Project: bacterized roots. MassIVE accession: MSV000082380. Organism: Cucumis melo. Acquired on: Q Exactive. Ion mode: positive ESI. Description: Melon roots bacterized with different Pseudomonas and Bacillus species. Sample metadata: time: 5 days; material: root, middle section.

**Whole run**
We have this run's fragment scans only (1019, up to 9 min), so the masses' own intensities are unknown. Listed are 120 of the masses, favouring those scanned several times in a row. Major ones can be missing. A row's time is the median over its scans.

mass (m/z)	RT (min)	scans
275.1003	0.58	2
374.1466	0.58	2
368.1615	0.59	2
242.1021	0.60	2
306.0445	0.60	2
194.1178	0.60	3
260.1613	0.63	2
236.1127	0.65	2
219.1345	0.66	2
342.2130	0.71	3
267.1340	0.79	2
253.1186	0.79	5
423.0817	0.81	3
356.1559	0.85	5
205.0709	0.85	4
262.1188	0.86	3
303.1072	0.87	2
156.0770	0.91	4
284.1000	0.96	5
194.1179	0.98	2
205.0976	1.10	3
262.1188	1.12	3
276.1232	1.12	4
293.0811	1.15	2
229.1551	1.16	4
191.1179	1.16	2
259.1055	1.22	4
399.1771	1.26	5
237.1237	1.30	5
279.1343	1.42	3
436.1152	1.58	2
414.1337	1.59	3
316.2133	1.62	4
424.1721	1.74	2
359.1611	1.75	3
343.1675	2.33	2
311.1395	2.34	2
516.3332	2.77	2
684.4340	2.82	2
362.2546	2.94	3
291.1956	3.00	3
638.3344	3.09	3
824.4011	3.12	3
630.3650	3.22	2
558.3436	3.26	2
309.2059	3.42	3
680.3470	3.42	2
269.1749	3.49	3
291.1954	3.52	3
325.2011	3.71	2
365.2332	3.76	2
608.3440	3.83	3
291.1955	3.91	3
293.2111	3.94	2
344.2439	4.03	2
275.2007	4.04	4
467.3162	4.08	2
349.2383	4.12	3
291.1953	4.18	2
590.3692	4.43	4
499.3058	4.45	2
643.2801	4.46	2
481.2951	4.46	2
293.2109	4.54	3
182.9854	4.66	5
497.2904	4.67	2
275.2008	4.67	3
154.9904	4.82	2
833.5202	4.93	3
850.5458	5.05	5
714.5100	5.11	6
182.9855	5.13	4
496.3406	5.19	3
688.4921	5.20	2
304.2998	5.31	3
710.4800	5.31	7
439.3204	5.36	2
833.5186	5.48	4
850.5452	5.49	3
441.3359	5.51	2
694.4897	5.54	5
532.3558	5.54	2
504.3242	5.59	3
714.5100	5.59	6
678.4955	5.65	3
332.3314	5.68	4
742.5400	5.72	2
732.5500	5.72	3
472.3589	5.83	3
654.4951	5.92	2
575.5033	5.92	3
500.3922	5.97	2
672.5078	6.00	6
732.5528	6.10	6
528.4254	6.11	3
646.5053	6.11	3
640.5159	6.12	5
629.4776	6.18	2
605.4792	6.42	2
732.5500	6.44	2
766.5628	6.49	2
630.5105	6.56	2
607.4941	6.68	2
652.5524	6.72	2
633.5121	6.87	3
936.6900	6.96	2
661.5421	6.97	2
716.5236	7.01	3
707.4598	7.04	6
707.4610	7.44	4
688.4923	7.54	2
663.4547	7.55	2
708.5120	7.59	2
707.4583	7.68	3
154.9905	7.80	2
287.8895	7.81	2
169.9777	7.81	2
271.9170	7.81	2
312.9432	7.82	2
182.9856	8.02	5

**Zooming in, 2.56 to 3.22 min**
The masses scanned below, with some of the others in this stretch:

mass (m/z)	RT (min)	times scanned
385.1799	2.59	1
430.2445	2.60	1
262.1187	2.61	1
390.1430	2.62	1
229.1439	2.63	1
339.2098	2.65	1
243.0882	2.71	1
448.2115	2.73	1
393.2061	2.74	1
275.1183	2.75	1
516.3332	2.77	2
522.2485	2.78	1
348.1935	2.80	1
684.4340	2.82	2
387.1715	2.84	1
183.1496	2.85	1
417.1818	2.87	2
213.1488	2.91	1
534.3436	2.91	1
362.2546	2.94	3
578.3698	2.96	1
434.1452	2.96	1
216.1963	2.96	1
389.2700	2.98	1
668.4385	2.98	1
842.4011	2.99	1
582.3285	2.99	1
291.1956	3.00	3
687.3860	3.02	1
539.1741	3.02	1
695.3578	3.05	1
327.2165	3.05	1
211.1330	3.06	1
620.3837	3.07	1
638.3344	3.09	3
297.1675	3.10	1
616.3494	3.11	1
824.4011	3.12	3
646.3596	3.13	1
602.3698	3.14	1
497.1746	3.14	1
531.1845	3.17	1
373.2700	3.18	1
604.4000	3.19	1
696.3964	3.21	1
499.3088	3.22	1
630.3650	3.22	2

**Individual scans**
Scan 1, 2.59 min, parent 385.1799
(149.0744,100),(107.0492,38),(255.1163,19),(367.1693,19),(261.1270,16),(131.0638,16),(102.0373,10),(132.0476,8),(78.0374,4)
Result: Likely formula C18H28N2O5S ([M+H]+, ion C18H29N2O5S+). Estimated probability 0.99.
Assigned peaks: 102.0373 = C4H8NS+ | 107.0492 = C7H7O+ | 131.0638 = C5H11N2S+ | 132.0476 = C5H10NOS+ | 149.0744 = C5H13N2OS+ | 255.1163 = C12H19N2O2S+ (C6H10O3 lost) | 261.1270 = C11H21N2O3S+ (C7H8O2 lost) | 367.1693 = C18H27N2O4S+ (H2O lost)

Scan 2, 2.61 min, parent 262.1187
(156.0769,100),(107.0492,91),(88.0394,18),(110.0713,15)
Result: Likely formula C13H15N3O3 ([M+H]+, ion C13H16N3O3+). Estimated probability 0.99.
Assigned peaks: 88.0394 = C3H6NO2+ (C10H10N2O lost) | 107.0492 = C7H7O+ (C6H9N3O2 lost) | 110.0713 = C5H8N3+ (C8H8O3 lost) | 156.0769 = C6H10N3O2+ (C7H6O lost)

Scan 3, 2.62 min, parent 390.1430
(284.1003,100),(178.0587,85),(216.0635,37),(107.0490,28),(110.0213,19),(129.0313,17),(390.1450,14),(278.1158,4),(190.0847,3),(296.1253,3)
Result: Likely formula C20H21N3O4 ([M+Na]+, ion C20H21N3NaO4+). Estimated probability 0.73.
Assigned peaks: 107.0490 = C7H7O+ | 110.0213 = C3H5NNaO2+ | 129.0313 = C7H6NaO+ | 178.0587 = C6H9N3NaO2+ | 216.0635 = C10H11NNaO3+ (C10H10N2O lost) | 284.1003 = C13H15N3NaO3+ (C7H6O lost) | 390.1450 = precursor

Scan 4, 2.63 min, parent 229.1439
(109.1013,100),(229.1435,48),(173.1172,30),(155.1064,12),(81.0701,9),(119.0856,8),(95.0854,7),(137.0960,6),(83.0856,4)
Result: Likely formula C12H20O4 ([M+H]+, ion C12H21O4+). Estimated probability 0.92.
Assigned peaks: 81.0701 = C6H9+ (C6H12O4 lost) | 95.0854 = C7H11+ (C5H10O4 lost) | 109.1013 = C8H13+ (C4H8O4 lost) | 119.0856 = C9H11+ | 137.0960 = C9H13O+ (C3H8O3 lost) | 155.1064 = C9H15O2+ (C3H6O2 lost) | 173.1172 = C9H17O3+ (C3H4O lost) | 229.1435 = precursor

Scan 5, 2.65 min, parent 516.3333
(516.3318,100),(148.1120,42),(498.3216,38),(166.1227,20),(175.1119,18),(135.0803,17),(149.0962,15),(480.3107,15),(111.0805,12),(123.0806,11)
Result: Likely formula C30H45NO6 ([M+H]+, ion C30H46NO6+). Estimated probability 0.83.
Possible structures for C30H45NO6 [M+H]+ (probability): CC(C)(O)C=CC(=O)C(C)(O)C1C(O)CC2(C)C3CC=C4C(CC(N)C(=O)C4(C)C)C3(C)C(=O)CC12C (in silico) 18% | not listed 82%
Assigned peaks: 111.0805 = C7H11O+ | 123.0806 = C8H11O+ | 135.0803 = C9H11O+ | 148.1120 = C10H14N+ | 149.0962 = C10H13O+ | 166.1227 = C10H16NO+ | 175.1119 = C12H15O+ | 480.3107 = C30H42NO4+ (2 H2O lost) | 498.3216 = C30H44NO5+ (H2O lost) | 516.3318 = precursor

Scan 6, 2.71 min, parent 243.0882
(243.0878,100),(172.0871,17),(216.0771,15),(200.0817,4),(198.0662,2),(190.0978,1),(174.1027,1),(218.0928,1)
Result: lumichrome, C12H10N4O2, [M+H]+, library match (level 2). SMILES Cc1cc2nc3nc(O)nc(O)c3nc2cc1C Isomers are not excluded.
Assigned peaks: 172.0871 = C10H10N3+ (C2HNO2 lost) | 198.0662 = C11H8N3O+ (CH3NO lost) | 200.0817 = C11H10N3O+ (HNCO lost) | 216.0771 = C11H10N3O2+ (HCN lost) | 243.0878 = precursor

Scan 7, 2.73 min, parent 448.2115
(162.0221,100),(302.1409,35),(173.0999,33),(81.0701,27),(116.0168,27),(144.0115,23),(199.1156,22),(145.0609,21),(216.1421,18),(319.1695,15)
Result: Likely formula C19H33N3O7S ([M+H]+, ion C19H34N3O7S+). Estimated probability 0.99. Class: Carboxylic acids and derivatives.
Possible structures for C19H33N3O7S [M+H]+ (probability): CCCCCCC(CC=O)SCC(NC(=O)CCC(N)C(=O)O)C(=O)NCC(=O)O 43% | not listed 57%
Assigned peaks: 81.0701 = C6H9+ | 116.0168 = C4H6NOS+ | 144.0115 = C5H6NO2S+ | 145.0609 = C5H9N2O3+ | 162.0221 = C5H8NO3S+ | 173.0999 = C9H17OS+ | 199.1156 = C11H19OS+ | 216.1421 = C11H22NOS+ | 302.1409 = C14H24NO4S+ (C5H10N2O3 lost) | 319.1695 = C14H27N2O4S+ (C5H7NO3 lost)

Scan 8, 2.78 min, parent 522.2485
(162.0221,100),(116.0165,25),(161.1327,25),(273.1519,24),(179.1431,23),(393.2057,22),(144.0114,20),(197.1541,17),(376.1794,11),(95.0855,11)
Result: Likely formula C22H39N3O9S ([M+H]+, ion C22H40N3O9S+). Estimated probability 0.99. Class: Carboxylic acids and derivatives.
Possible structures for C22H39N3O9S [M+H]+ (probability): NC(CCC(=O)NC(CSC(CCCCCCCCCO)CC(=O)O)C(=O)NCC(=O)O)C(=O)O (in silico) 17% | not listed 83%
Assigned peaks: 95.0855 = C7H11+ | 116.0165 = C4H6NOS+ | 144.0114 = C5H6NO2S+ | 161.1327 = C12H17+ | 162.0221 = C5H8NO3S+ | 179.1431 = C12H19O+ | 197.1541 = C12H21O2+ | 273.1519 = C14H25O3S+ | 376.1794 = C17H30NO6S+ (C5H10N2O3 lost) | 393.2057 = C17H33N2O6S+ (C5H7NO3 lost)

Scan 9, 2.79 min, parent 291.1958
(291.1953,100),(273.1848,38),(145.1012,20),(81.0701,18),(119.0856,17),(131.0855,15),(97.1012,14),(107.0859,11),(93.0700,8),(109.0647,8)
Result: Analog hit: FA 18:2;O3 | [M+H-2H2O]+ | delta -2.0157 | -H2. Ion formula C18H27O3+. The link is tentative.
Assigned peaks: 81.0701 = C6H9+ | 93.0700 = C7H9+ (C11H18O3 lost) | 97.1012 = C7H13+ (C11H14O3 lost) | 107.0859 = C8H11+ (C10H16O3 lost) | 109.0647 = C7H9O+ (C11H18O2 lost) | 119.0856 = C9H11+ (C9H16O3 lost) | 131.0855 = C10H11+ (C8H16O3 lost) | 145.1012 = C11H13+ (C7H14O3 lost) | 273.1848 = C18H25O2+ (H2O lost) | 291.1953 = precursor

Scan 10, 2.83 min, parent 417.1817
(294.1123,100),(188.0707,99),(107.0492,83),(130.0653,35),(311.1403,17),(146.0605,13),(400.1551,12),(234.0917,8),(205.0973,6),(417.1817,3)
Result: Likely formula C25H24N2O4 ([M+H]+, ion C25H25N2O4+). Estimated probability 0.98.
Assigned peaks: 107.0492 = C7H7O+ | 130.0653 = C9H8N+ | 146.0605 = C9H8NO+ | 188.0707 = C11H10NO2+ | 205.0973 = C11H13N2O2+ | 234.0917 = C16H12NO+ (C9H13NO3 lost) | 294.1123 = C18H16NO3+ (C7H9NO lost) | 311.1403 = C18H19N2O3+ (C7H6O lost) | 400.1551 = C25H22NO4+ (NH3 lost) | 417.1817 = precursor

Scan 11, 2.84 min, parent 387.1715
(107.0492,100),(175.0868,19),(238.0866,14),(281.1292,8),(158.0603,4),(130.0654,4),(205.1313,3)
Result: Best ion formula, uncertain: C24H23N2O3+. Estimated probability 0.73.
Assigned peaks: 107.0492 = C7H7O+ | 158.0603 = C10H8NO+ | 175.0868 = C10H11N2O+ | 238.0866 = C15H12NO2+ (C9H11NO lost) | 281.1292 = C17H17N2O2+ (C7H6O lost)

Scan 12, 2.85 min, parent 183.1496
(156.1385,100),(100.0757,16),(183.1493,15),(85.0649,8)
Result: Likely formula C10H18N2O ([M+H]+, ion C10H19N2O+). Estimated probability 0.99.
Assigned peaks: 85.0649 = C5H9O+ (C5H10N2 lost) | 100.0757 = C5H10NO+ (C5H9N lost) | 156.1385 = C9H18NO+ (HCN lost) | 183.1493 = precursor

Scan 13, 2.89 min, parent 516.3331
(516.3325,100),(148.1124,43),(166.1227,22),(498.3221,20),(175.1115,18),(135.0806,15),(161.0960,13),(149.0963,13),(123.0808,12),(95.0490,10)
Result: Ion formula C30H46NO6+; adduct and structure open. Estimated probability 0.92.
Assigned peaks: 95.0490 = C6H7O+ | 123.0808 = C8H11O+ | 135.0806 = C9H11O+ | 148.1124 = C10H14N+ | 149.0963 = C10H13O+ | 161.0960 = C11H13O+ | 166.1227 = C10H16NO+ | 175.1115 = C12H15O+ | 498.3221 = C30H44NO5+ (H2O lost) | 516.3325 = precursor

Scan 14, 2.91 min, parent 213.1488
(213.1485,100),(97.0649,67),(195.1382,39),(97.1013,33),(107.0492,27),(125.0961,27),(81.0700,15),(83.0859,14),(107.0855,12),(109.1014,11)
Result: Ion formula C12H21O3+; adduct and structure open. Estimated probability 1.00.
Assigned peaks: 81.0700 = C6H9+ (C6H12O3 lost) | 83.0859 = C6H11+ (C6H10O3 lost) | 97.0649 = C6H9O+ (C6H12O2 lost) | 97.1013 = C7H13+ (C5H8O3 lost) | 107.0492 = C7H7O+ | 107.0855 = C8H11+ (C4H10O3 lost) | 109.1014 = C8H13+ (C4H8O3 lost) | 125.0961 = C8H13O+ (C4H8O2 lost) | 195.1382 = C12H19O2+ (H2O lost) | 213.1485 = precursor

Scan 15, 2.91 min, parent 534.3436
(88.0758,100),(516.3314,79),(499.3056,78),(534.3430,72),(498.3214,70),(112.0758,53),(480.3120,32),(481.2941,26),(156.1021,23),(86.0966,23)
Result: Ion formula C30H48NO7+; adduct and structure open. Estimated probability 1.00. Class: Steroids and steroid derivatives.
Assigned peaks: 86.0966 = C5H12N+ | 88.0758 = C4H10NO+ | 112.0758 = C6H10NO+ | 156.1021 = C8H14NO2+ | 480.3120 = C30H42NO4+ (3 H2O lost) | 481.2941 = C30H41O5+ (2 H2O + NH3 lost) | 498.3214 = C30H44NO5+ (2 H2O lost) | 499.3056 = C30H43O6+ (H2O + NH3 lost) | 516.3314 = C30H46NO6+ (H2O lost) | 534.3430 = precursor

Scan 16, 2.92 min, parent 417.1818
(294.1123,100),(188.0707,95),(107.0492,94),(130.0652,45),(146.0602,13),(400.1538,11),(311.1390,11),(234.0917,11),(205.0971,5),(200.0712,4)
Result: Likely formula C25H24N2O4 ([M+H]+, ion C25H25N2O4+). Estimated probability 0.99.
Assigned peaks: 107.0492 = C7H7O+ | 130.0652 = C9H8N+ | 146.0602 = C9H8NO+ | 188.0707 = C11H10NO2+ | 205.0971 = C11H13N2O2+ | 234.0917 = C16H12NO+ (C9H13NO3 lost) | 294.1123 = C18H16NO3+ (C7H9NO lost) | 311.1390 = C18H19N2O3+ (C7H6O lost) | 400.1538 = C25H22NO4+ (NH3 lost)

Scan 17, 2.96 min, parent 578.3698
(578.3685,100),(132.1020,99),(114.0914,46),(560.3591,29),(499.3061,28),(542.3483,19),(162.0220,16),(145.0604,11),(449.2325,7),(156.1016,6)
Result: Losses from the precursor: H2O to 560.3591, 2 H2O to 542.3483. By mass alone: 145.0604 C5H9N2O3+. Candidate ion formulas, none certain: C33H48N5O4+ 0.09. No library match.

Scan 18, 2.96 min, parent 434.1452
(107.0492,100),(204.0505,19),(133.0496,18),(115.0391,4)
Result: Best ion formula, uncertain: C21H24NO9+. Estimated probability 0.73.
Assigned peaks: 107.0492 = C7H7O+ | 115.0391 = C5H7O3+ | 133.0496 = C5H9O4+ | 204.0505 = C7H10NO6+

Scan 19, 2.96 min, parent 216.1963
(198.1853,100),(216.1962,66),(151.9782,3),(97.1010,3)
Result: Likely formula C12H25NO2 ([M+H]+, ion C12H26NO2+). Estimated probability 0.96.
Possible structures for C12H25NO2 [M+H]+ (probability): 12-Aminododecanoic acid, NCCCCCCCCCCCC(=O)O 12% | not listed 88%
Assigned peaks: 198.1853 = C12H24NO+ (H2O lost) | 216.1962 = precursor

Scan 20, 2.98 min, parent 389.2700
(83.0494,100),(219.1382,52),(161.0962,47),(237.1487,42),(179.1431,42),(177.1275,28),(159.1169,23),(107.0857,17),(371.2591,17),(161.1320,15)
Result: Ion formula C24H37O4+; adduct and structure open. Estimated probability 0.99.
Assigned peaks: 83.0494 = C5H7O+ | 107.0857 = C8H11+ | 159.1169 = C12H15+ | 161.0962 = C11H13O+ | 161.1320 = C12H17+ | 177.1275 = C12H17O+ | 179.1431 = C12H19O+ | 219.1382 = C14H19O2+ (C10H18O2 lost) | 237.1487 = C14H21O3+ (C10H16O lost) | 371.2591 = C24H35O3+ (H2O lost)

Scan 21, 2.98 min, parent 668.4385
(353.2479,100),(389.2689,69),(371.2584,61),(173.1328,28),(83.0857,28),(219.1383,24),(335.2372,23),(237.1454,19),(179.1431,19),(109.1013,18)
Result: Likely formula C36H58O10 ([M+NH4]+, ion C36H62NO10+). Estimated probability 0.90.
Assigned peaks: 83.0857 = C6H11+ | 109.1013 = C8H13+ | 173.1328 = C13H17+ | 179.1431 = C12H19O+ | 219.1383 = C14H19O2+ | 335.2372 = C24H31O+ | 353.2479 = C24H33O2+ | 371.2584 = C24H35O3+ | 389.2689 = C24H37O4+

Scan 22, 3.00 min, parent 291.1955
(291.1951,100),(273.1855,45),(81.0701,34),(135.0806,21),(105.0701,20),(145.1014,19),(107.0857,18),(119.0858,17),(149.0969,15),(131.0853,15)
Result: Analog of 8-[3-oxo-2-[(E)-pent-2-enyl]cyclopenten-1-yl]octanoic acid (CCC=CCC1=C(CCCCCCCC(=O)O)CCC1=O); mass difference -2.0157, -H2. So [M+H]+ of C18H26O3. Suggests two fewer hydrogens (one more ring or double bond). The scaffold is a hypothesis.
Assigned peaks: 81.0701 = C6H9+ | 105.0701 = C8H9+ (C10H18O3 lost) | 107.0857 = C8H11+ (C10H16O3 lost) | 119.0858 = C9H11+ (C9H16O3 lost) | 131.0853 = C10H11+ (C8H16O3 lost) | 135.0806 = C9H11O+ (C9H16O2 lost) | 145.1014 = C11H13+ (C7H14O3 lost) | 149.0969 = C10H13O+ (C8H14O2 lost) | 273.1855 = C18H25O2+ (H2O lost) | 291.1951 = precursor

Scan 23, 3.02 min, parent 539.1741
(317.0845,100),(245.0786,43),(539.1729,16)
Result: Likely formula C23H32O13 ([M+Na]+, ion C23H32NaO13+). Estimated probability 1.00.
Assigned peaks: 245.0786 = C12H14NaO4+ | 317.0845 = C11H18NaO9+ | 539.1729 = precursor

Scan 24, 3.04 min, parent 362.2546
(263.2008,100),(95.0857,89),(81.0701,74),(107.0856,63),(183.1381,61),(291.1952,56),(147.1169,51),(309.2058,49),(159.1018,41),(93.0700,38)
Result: Likely formula C18H32O6 ([M+NH4]+, ion C18H36NO6+). Estimated probability 0.99.
Assigned peaks: 81.0701 = C6H9+ | 93.0700 = C7H9+ | 95.0857 = C7H11+ | 107.0856 = C8H11+ | 147.1169 = C11H15+ | 159.1018 = C8H15O3+ | 183.1381 = C11H19O2+ (C7H17NO4 lost) | 263.2008 = C17H27O2+ | 291.1952 = C18H27O3+ | 309.2058 = C18H29O4+ (2 H2O + NH3 lost)

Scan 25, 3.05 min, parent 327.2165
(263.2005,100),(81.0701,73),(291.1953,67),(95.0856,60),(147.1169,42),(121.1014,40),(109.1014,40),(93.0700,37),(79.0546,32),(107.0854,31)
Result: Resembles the [M+H-H2O]+ spectrum of FA 18:2;O3 (m/z 311.2217); the precursor differs by +O. That gives C18H31O5+. Most simply an extra oxygen (hydroxylated or oxidized form), position undetermined. The formula is firmer than the structure.
Assigned peaks: 79.0546 = C6H7+ | 81.0701 = C6H9+ | 93.0700 = C7H9+ | 95.0856 = C7H11+ | 107.0854 = C8H11+ | 109.1014 = C8H13+ | 147.1169 = C11H15+ (C7H16O5 lost) | 291.1953 = C18H27O3+ (2 H2O lost)

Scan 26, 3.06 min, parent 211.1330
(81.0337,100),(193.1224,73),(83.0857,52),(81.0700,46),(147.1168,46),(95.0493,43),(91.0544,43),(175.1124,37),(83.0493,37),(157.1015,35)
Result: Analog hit: Brassylic acid | O=C(O)CCCCCCCCCCCC(=O)O | [M+H-H2O]+ | delta -16.0313 | -CH4. That gives C12H19O3+. The formula is firmer than the structure.
Assigned peaks: 81.0337 = C5H5O+ (C7H14O2 lost) | 81.0700 = C6H9+ (C6H10O3 lost) | 83.0493 = C5H7O+ (C7H12O2 lost) | 83.0857 = C6H11+ (C6H8O3 lost) | 91.0544 = C7H7+ (C5H12O3 lost) | 95.0493 = C6H7O+ (C6H12O2 lost) | 147.1168 = C11H15+ (CH2O2 + H2O lost) | 157.1015 = C12H13+ (3 H2O lost) | 175.1124 = C12H15O+ (2 H2O lost) | 193.1224 = C12H17O2+ (H2O lost)

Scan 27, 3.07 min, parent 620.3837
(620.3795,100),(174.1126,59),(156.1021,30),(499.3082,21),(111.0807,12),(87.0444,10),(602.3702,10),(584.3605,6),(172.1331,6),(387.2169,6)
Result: Losses from the precursor: 2 H2O to 584.3605. By mass alone: 156.1021 C8H14NO2+, 111.0807 C7H11O+, 87.0444 C4H7O2+. Candidate ion formulas, none certain: C33H55N3O6P+ 0.10. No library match.

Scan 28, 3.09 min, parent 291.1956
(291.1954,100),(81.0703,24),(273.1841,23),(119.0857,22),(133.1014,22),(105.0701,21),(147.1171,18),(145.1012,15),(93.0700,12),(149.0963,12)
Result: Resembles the [M+H]+ spectrum of 8-[3-oxo-2-[(E)-pent-2-enyl]cyclopenten-1-yl]octanoic acid (CCC=CCC1=C(CCCCCCCC(=O)O)CCC1=O, m/z 293.2111); the precursor differs by -H2. So [M+H]+ of C18H26O3. Reads as two fewer hydrogens (one more ring or double bond). The scaffold is a hypothesis.
Assigned peaks: 81.0703 = C6H9+ | 93.0700 = C7H9+ (C11H18O3 lost) | 105.0701 = C8H9+ (C10H18O3 lost) | 119.0857 = C9H11+ (C9H16O3 lost) | 133.1014 = C10H13+ (C8H14O3 lost) | 145.1012 = C11H13+ (C7H14O3 lost) | 147.1171 = C11H15+ (C7H12O3 lost) | 149.0963 = C10H13O+ (C8H14O2 lost) | 273.1841 = C18H25O2+ (H2O lost) | 291.1954 = precursor

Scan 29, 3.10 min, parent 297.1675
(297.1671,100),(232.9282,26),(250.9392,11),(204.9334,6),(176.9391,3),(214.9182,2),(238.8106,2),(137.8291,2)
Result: Reads as inorganic or metal-containing ion. Estimated probability 0.80.

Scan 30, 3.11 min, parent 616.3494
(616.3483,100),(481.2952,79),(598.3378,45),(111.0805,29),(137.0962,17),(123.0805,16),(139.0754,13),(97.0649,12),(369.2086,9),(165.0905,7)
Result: Precursor ion composition C34H50NO9+; no structure assigned.
Assigned peaks: 97.0649 = C6H9O+ | 111.0805 = C7H11O+ | 123.0805 = C8H11O+ | 137.0962 = C9H13O+ | 139.0754 = C8H11O2+ | 165.0905 = C10H13O2+ | 481.2952 = C30H41O5+ (C4H9NO4 lost) | 598.3378 = C34H48NO8+ (H2O lost) | 616.3483 = precursor

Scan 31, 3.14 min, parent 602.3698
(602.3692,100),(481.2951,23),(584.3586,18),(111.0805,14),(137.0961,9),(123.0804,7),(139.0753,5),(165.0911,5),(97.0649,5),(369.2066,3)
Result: Ion formula C34H52NO8+; adduct and structure open. Estimated probability 0.92.
Assigned peaks: 97.0649 = C6H9O+ | 111.0805 = C7H11O+ | 123.0804 = C8H11O+ | 137.0961 = C9H13O+ | 139.0753 = C8H11O2+ | 165.0911 = C10H13O2+ | 369.2066 = C23H29O4+ | 481.2951 = C30H41O5+ (C4H11NO3 lost) | 584.3586 = C34H50NO7+ (H2O lost) | 602.3692 = precursor

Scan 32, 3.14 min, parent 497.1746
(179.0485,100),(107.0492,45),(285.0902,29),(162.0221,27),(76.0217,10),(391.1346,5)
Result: Candidate ion formulas, none certain: C26H29N2O6S+ 0.22. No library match.

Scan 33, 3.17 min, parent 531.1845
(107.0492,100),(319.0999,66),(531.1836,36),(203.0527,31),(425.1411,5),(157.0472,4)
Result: Likely formula C25H32O11 ([M+Na]+, ion C25H32NaO11+). Estimated probability 0.99.
Assigned peaks: 107.0492 = C7H7O+ | 157.0472 = C5H10NaO4+ | 203.0527 = C6H12NaO6+ | 319.0999 = C11H20NaO9+ | 425.1411 = C18H26NaO10+ (C7H6O lost) | 531.1836 = precursor

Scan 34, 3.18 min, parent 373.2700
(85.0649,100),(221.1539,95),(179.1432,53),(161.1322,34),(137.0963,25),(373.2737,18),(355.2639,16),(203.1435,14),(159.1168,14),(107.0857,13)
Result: By mass alone: 161.1322 C12H17+, 159.1168 C12H15+, 137.0963 C9H13O+, 107.0857 C8H11+, 85.0649 C5H9O+. Candidate ion formulas, none certain: C19H37N2O5+ 0.16. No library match.

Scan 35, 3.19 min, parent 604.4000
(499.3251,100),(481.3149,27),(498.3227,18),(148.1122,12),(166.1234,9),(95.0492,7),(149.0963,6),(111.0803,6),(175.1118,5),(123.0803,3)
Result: By mass alone: 166.1234 C10H16NO+, 149.0963 C10H13O+, 148.1122 C10H14N+. No confident formula. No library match.

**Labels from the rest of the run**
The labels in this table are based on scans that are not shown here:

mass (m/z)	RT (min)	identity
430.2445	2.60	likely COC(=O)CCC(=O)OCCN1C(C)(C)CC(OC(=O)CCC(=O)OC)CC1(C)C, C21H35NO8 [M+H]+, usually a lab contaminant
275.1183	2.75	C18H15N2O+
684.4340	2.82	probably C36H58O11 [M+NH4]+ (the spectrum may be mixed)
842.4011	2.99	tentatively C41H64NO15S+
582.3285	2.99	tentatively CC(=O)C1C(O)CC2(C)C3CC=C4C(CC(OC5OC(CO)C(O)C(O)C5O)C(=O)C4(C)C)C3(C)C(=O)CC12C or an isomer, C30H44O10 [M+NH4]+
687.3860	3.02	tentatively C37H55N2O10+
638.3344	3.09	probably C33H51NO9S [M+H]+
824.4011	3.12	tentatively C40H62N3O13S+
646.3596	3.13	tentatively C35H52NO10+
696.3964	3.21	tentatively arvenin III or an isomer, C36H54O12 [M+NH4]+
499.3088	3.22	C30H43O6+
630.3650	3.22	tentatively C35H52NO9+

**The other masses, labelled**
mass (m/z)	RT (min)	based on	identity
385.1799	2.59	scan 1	probably C18H28N2O5S [M+H]+
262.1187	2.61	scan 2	probably C13H15N3O3 [M+H]+
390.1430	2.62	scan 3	probably C20H21N3O4 [M+Na]+
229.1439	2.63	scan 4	probably C12H20O4 [M+H]+
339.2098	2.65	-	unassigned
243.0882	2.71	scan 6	putatively lumichrome, C12H10N4O2 [M+H]+
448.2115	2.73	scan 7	probably C19H33N3O7S [M+H]+
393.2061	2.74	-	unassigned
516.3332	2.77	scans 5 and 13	probably C30H45NO6 [M+H]+
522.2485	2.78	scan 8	probably C22H39N3O9S [M+H]+
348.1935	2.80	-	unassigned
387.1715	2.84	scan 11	tentatively C24H23N2O3+
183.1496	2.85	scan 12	probably C10H18N2O [M+H]+
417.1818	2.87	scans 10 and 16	probably C25H24N2O4 [M+H]+
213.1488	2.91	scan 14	C12H21O3+
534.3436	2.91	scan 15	C30H48NO7+
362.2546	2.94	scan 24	probably C18H32O6 [M+NH4]+
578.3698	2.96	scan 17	unassigned
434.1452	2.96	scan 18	tentatively C21H24NO9+
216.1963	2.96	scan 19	probably C12H25NO2 [M+H]+
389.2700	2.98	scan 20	C24H37O4+
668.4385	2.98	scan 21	probably C36H58O10 [M+NH4]+
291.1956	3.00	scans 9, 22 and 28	probably C18H26O3 [M+H]+
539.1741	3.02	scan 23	probably C23H32O13 [M+Na]+
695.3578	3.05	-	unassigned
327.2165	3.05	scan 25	C18H31O5+
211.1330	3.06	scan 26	C12H19O3+
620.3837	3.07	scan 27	unassigned
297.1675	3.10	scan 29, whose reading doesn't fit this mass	unassigned
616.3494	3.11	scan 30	C34H50NO9+
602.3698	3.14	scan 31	C34H52NO8+
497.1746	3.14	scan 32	unassigned
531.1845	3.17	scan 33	probably C25H32O11 [M+Na]+
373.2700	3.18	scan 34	unassigned
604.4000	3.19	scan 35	unassigned